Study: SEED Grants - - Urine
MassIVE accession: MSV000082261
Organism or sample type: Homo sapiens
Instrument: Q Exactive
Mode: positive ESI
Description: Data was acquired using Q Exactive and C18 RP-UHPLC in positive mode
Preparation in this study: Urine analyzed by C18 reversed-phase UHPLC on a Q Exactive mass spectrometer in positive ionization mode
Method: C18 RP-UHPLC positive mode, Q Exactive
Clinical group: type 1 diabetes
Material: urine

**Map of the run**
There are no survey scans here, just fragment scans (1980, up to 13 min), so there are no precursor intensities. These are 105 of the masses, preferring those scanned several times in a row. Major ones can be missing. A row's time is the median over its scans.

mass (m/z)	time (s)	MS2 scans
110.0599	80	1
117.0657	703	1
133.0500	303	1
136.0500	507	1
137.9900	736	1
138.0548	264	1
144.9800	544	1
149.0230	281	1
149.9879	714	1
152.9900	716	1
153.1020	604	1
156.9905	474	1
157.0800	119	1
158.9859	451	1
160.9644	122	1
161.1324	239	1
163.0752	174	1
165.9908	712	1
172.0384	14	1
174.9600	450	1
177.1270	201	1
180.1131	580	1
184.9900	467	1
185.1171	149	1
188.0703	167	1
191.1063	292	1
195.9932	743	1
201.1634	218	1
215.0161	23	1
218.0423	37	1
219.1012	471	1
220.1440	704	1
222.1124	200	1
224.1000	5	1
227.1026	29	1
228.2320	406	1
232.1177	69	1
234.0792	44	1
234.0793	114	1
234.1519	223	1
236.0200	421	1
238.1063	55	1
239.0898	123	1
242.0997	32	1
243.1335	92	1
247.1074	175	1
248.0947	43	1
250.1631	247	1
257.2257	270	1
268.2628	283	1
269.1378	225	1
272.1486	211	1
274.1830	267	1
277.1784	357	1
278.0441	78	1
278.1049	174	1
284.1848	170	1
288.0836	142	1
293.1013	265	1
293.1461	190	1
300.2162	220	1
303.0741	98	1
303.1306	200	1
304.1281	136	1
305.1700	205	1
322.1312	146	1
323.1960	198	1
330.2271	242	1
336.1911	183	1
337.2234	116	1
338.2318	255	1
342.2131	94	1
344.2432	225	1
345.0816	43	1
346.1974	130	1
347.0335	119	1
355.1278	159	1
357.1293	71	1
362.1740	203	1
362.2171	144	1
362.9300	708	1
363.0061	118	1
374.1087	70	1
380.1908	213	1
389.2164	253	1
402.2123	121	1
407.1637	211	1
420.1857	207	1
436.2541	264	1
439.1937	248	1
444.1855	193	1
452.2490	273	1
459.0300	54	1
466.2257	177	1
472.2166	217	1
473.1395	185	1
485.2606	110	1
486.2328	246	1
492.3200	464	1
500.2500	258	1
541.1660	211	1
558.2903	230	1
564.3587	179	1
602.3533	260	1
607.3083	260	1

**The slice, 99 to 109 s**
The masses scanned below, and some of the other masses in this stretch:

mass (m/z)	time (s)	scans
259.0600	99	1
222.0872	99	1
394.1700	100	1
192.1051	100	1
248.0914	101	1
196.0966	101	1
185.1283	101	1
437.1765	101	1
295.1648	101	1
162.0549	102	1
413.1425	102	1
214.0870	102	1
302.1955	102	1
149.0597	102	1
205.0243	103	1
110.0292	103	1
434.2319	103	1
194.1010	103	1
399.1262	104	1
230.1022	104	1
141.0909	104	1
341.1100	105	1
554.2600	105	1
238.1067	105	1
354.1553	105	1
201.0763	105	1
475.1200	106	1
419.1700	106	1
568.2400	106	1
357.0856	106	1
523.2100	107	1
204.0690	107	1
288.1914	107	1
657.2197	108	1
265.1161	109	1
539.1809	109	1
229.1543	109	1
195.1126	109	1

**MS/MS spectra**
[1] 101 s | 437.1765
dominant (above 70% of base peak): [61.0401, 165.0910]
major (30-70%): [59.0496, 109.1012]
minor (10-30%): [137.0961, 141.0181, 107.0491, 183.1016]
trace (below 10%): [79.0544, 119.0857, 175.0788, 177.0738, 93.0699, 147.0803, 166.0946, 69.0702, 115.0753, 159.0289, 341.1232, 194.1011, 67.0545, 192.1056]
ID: Tentative composition C17H29N2O11+. Confidence 0.51.
Peak formulas, by exact mass: 183.1016 C10H15O3+; 165.0910 C10H13O2+; 147.0803 C10H11O+; 141.0181 C6H5O4+; 137.0961 C9H13O+; 119.0857 C9H11+; 109.1012 C8H13+; 107.0491 C7H7O+; 93.0699 C7H9+; 79.0544 C6H7+; 59.0496 C3H7O+

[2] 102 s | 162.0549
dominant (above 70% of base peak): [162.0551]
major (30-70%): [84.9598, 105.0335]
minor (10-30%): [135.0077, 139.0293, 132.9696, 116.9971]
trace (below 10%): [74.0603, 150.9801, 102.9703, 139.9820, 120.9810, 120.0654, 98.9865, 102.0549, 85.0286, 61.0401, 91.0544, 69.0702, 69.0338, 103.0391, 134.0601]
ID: Tentative composition C9H8NO2+.

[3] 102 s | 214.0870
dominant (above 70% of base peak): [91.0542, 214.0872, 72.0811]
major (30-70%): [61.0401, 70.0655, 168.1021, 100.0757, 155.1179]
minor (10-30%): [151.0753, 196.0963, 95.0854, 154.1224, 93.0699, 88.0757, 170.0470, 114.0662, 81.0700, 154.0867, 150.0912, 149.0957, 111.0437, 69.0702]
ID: Tentative composition C13H12NO2+. A better scan would help confirm this.

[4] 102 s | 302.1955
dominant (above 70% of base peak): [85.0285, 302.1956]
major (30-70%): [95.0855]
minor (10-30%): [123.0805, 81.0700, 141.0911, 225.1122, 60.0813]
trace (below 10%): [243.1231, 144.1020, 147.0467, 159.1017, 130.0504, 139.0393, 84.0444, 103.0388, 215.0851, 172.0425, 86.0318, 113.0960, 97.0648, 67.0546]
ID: [M+H]+ of CAR 8:1;O, C15H27NO5 (rule-based lipid annotation). Only the carbons, unsaturation and extra oxygens of the chain are known.
Peak formulas, by exact mass: 302.1956 C15H28NO5+ precursor; 243.1231 C12H19O5+ (C3H9N lost); 225.1122 C12H17O4+; 144.1020 C7H14NO2+ (C8H14O3 lost); 141.0911 C8H13O2+ (C7H15NO3 lost); 123.0805 C8H11O+ (C7H17NO4 lost); 95.0855 C7H11+; 85.0285 C4H5O2+; 81.0700 C6H9+; 60.0813 C3H10N+

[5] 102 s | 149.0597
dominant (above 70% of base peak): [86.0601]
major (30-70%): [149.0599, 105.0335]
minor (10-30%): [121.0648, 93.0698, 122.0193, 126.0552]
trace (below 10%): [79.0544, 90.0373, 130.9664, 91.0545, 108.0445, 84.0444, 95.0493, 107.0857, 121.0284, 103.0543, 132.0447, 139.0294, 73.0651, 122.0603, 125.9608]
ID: Ion formula C9H9O2+; adduct and structure open.

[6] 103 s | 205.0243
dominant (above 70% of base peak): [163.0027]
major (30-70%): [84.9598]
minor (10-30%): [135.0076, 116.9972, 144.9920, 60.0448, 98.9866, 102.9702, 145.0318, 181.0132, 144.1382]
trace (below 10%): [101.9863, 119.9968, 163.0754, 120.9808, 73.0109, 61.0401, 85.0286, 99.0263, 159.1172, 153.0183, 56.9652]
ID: Reads as calcium adduct ion (CaC3H9N4O4+). Confidence 0.82.

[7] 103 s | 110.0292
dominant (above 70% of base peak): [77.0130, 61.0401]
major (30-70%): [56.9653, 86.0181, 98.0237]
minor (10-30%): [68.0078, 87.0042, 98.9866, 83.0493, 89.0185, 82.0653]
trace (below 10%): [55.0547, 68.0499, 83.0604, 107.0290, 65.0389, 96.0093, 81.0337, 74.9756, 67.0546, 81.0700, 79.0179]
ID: Unassigned.

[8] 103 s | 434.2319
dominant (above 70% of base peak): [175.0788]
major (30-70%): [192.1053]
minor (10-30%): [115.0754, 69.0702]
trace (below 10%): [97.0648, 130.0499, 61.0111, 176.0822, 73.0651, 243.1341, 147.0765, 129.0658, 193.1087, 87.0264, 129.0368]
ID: Candidate ion formulas, none certain: C19H36N3O6S+, score 0.60. The first would be C19H35N3O6S as [M+H]+. If C19H36N3O6S+: peaks explained: 192.1053 C8H18NO2S+, 175.0788 C8H15O2S+, 130.0499 C5H8NO3+, 115.0754 C6H11O2+, 97.0648 C6H9O+, 69.0702 C5H9+, 61.0111 C2H5S+.

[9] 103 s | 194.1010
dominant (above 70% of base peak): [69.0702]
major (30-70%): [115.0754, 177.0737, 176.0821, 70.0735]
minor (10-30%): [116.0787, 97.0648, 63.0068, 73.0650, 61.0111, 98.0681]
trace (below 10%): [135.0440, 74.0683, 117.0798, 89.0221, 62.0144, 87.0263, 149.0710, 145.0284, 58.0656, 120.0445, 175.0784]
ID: Precursor loses NH3 to 177.0737. Fragments with one fitting formula: 115.0754 C6H11O2+, 73.0650 C4H9O+, 69.0702 C5H9+.

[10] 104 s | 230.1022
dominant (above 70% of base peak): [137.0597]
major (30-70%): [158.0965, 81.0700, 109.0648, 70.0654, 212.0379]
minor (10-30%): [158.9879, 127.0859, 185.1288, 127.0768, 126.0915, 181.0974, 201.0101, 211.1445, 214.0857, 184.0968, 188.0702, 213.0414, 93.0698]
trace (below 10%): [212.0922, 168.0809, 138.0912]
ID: Tentatively the lipid FA 8:2;O2 amide of glycine (C10H15NO5, [M+H]+). A better scan would help confirm this. Confidence 0.62.
Peak formulas, by exact mass: 212.0922 C10H14NO4+ (H2O lost); 184.0968 C9H14NO3+ (CH2O2 lost); 138.0912 C8H12NO+ (C2H4O4 lost); 137.0597 C8H9O2+ (C2H7NO3 lost); 126.0915 C7H12NO+ (C3H4O4 lost); 109.0648 C7H9O+ (C3H7NO4 lost); 93.0698 C7H9+ (C3H7NO5 lost); 81.0700 C6H9+ (C4H7NO5 lost); 70.0654 C4H8N+ (C6H8O5 lost)

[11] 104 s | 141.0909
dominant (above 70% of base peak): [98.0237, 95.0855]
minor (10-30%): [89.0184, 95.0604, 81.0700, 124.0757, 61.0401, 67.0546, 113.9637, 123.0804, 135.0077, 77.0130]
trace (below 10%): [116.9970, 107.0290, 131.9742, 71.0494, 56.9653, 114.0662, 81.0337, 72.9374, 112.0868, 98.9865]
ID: Likely formula C8H12O2 ([M+H]+, ion C8H13O2+). Much of the strong signal is not assigned to this ion.

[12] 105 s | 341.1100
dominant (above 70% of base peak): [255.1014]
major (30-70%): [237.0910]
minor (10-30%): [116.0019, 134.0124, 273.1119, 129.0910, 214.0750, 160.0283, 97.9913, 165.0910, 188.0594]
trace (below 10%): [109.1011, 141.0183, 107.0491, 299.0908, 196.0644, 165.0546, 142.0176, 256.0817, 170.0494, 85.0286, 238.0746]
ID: Fragments with one fitting formula: 141.0183 C6H5O4+, 129.0910 C7H13O2+, 109.1011 C8H13+, 107.0491 C7H7O+, 85.0286 C4H5O2+.

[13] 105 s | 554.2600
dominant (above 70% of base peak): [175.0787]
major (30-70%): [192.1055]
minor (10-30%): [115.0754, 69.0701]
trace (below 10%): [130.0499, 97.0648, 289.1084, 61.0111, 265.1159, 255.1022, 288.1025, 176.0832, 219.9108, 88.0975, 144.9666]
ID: Fragments with one fitting formula: 130.0499 C5H8NO3+, 115.0754 C6H11O2+, 97.0648 C6H9O+, 69.0701 C5H9+.

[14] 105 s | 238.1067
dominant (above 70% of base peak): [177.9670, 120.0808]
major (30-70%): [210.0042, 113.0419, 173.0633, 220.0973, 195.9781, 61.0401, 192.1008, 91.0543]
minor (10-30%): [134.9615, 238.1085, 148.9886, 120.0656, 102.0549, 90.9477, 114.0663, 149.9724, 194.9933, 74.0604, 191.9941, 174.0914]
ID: Ion formula C12H16NO4+; adduct and structure open. A better scan would help confirm this. Much of the strong signal is not assigned to this ion.

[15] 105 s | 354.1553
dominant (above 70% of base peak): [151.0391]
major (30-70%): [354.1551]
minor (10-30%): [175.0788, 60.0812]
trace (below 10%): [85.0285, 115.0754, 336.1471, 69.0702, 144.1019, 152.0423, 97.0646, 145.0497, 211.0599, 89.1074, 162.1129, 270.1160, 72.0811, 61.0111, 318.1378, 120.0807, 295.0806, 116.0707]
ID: Likely formula C17H23NO7 ([M+H]+, ion C17H24NO7+). Confidence 0.81.
Structure candidates for C17H23NO7 [M+H]+, most likely first: COc1cc(C(=O)CC(=O)OC(CC(=O)[O-])C[N+](C)(C)C)ccc1O (in silico), p=19%; something else, p=81%
Peak formulas, by exact mass: 354.1551 C17H24NO7+ precursor; 151.0391 C8H7O3+; 144.1019 C7H14NO2+; 115.0754 C6H11O2+; 85.0285 C4H5O2+; 69.0702 C5H9+; 60.0812 C3H10N+

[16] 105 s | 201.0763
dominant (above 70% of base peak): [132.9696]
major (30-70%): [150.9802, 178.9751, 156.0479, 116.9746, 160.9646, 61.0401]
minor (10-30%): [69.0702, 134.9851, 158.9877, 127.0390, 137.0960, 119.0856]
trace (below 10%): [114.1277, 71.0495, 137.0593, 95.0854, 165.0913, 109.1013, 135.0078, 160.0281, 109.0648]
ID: Fragments with one fitting formula: 127.0390 C6H7O3+, 109.0648 C7H9O+, 95.0854 C7H11+, 71.0495 C4H7O+, 69.0702 C5H9+.

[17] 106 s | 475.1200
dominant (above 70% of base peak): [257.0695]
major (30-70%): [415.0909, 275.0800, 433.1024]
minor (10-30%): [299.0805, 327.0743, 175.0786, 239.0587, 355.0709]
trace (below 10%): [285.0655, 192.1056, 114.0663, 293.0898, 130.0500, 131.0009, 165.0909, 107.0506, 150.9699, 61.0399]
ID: Fragments with one fitting formula: 130.0500 C5H8NO3+, 114.0663 C4H8N3O+.

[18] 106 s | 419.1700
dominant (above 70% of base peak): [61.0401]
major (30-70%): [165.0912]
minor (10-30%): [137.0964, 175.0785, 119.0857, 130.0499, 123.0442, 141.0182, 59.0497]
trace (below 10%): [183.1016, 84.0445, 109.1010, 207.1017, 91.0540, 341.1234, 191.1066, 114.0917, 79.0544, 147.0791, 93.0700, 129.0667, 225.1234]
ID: Fragments with one fitting formula: 165.0912 C10H13O2+, 141.0182 C6H5O4+, 137.0964 C9H13O+, 130.0499 C5H8NO3+, 123.0442 C7H7O2+, 119.0857 C9H11+, 109.1010 C8H13+, 84.0445 C4H6NO+, 59.0497 C3H7O+.

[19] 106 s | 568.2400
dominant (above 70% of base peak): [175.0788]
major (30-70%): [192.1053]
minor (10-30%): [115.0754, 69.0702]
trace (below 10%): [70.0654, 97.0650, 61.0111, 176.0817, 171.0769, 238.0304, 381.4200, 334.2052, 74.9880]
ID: Fragments with one fitting formula: 115.0754 C6H11O2+, 97.0650 C6H9O+, 70.0654 C4H8N+, 69.0702 C5H9+.

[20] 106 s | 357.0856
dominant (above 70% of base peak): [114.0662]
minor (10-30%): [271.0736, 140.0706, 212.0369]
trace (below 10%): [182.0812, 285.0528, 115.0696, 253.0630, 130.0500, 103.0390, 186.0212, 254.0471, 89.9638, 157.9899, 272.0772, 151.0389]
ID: Candidate ion formulas, none certain: C13H17N4O6S+, score 0.58. The first would be C13H16N4O6S as [M+H]+. If C13H17N4O6S+: peaks explained: 285.0528 C11H13N2O5S+, 271.0736 C11H15N2O4S+, 253.0630 C11H13N2O3S+, 212.0369 C9H10NO3S+, 182.0812 C9H12NO3+, 140.0706 C7H10NO2+, 114.0662 C4H8N3O+.

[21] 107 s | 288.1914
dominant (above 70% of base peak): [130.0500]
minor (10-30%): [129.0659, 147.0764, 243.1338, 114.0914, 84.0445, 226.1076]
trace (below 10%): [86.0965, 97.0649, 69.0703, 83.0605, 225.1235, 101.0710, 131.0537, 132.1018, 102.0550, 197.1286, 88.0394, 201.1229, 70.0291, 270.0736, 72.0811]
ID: Likely the lipid FA 8:1 amide of glutamine (C13H22N2O4, [M+NH4]+). Confidence 0.80.
Peak formulas, by exact mass: 243.1338 C11H19N2O4+ (C2H7N lost); 225.1235 C11H17N2O3+; 147.0764 C5H11N2O3+ (C8H15NO lost); 130.0500 C5H8NO3+ (C8H18N2O lost); 129.0659 C5H9N2O2+ (C8H17NO2 lost); 114.0914 C6H12NO+ (C7H14N2O3 lost); 101.0710 C4H9N2O+ (C9H17NO3 lost); 97.0649 C6H9O+ (C7H17N3O3 lost); 86.0965 C5H12N+; 84.0445 C4H6NO+; 83.0605 C4H7N2+; 69.0703 C5H9+

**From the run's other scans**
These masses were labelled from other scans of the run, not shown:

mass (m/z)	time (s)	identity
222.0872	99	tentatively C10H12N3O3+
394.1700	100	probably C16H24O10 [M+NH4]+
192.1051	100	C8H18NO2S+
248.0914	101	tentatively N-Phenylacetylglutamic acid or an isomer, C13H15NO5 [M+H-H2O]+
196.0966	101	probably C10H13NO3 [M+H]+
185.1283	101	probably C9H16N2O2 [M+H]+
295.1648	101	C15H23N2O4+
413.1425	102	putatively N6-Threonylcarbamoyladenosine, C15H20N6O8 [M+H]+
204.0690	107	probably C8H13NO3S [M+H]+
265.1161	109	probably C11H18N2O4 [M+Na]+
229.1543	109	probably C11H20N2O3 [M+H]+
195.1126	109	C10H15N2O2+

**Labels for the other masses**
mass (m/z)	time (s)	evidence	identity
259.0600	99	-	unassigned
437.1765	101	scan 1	tentatively C17H29N2O11+
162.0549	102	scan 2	tentatively C9H8NO2+
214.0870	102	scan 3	tentatively C13H12NO2+
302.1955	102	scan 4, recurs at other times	CAR 8:1;O, C15H27NO5 [M+H]+ (perhaps background, or a peak's tail)
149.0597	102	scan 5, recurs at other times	probably C9H9O2+ (perhaps background, or a peak's tail)
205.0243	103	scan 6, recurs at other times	probably a calcium adduct ion (perhaps background, or a peak's tail)
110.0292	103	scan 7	unassigned
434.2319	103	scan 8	unassigned
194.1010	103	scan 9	unassigned
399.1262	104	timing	probably [M+Na]+ of the molecule that gives 394.1700 (C16H24O10)
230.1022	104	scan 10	tentatively FA 8:2;O2 amide of glycine, C10H15NO5 [M+H]+
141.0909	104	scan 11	probably C8H12O2 [M+H]+ (the spectrum may be mixed)
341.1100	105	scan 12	unassigned
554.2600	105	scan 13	unassigned
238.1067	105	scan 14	probably C12H16NO4+ (the spectrum may be mixed)
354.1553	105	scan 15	probably C17H23NO7 [M+H]+
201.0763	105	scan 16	unassigned
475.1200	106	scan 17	unassigned
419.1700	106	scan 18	unassigned
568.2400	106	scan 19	unassigned
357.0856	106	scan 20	unassigned
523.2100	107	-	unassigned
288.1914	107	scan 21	likely FA 8:1 amide of glutamine, C13H22N2O4 [M+NH4]+
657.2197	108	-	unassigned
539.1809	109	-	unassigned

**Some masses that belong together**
- At 100 s, 2 masses probably come from one molecule, C16H24O10: 394.1700 [M+NH4]+ and 399.1262 [M+Na]+.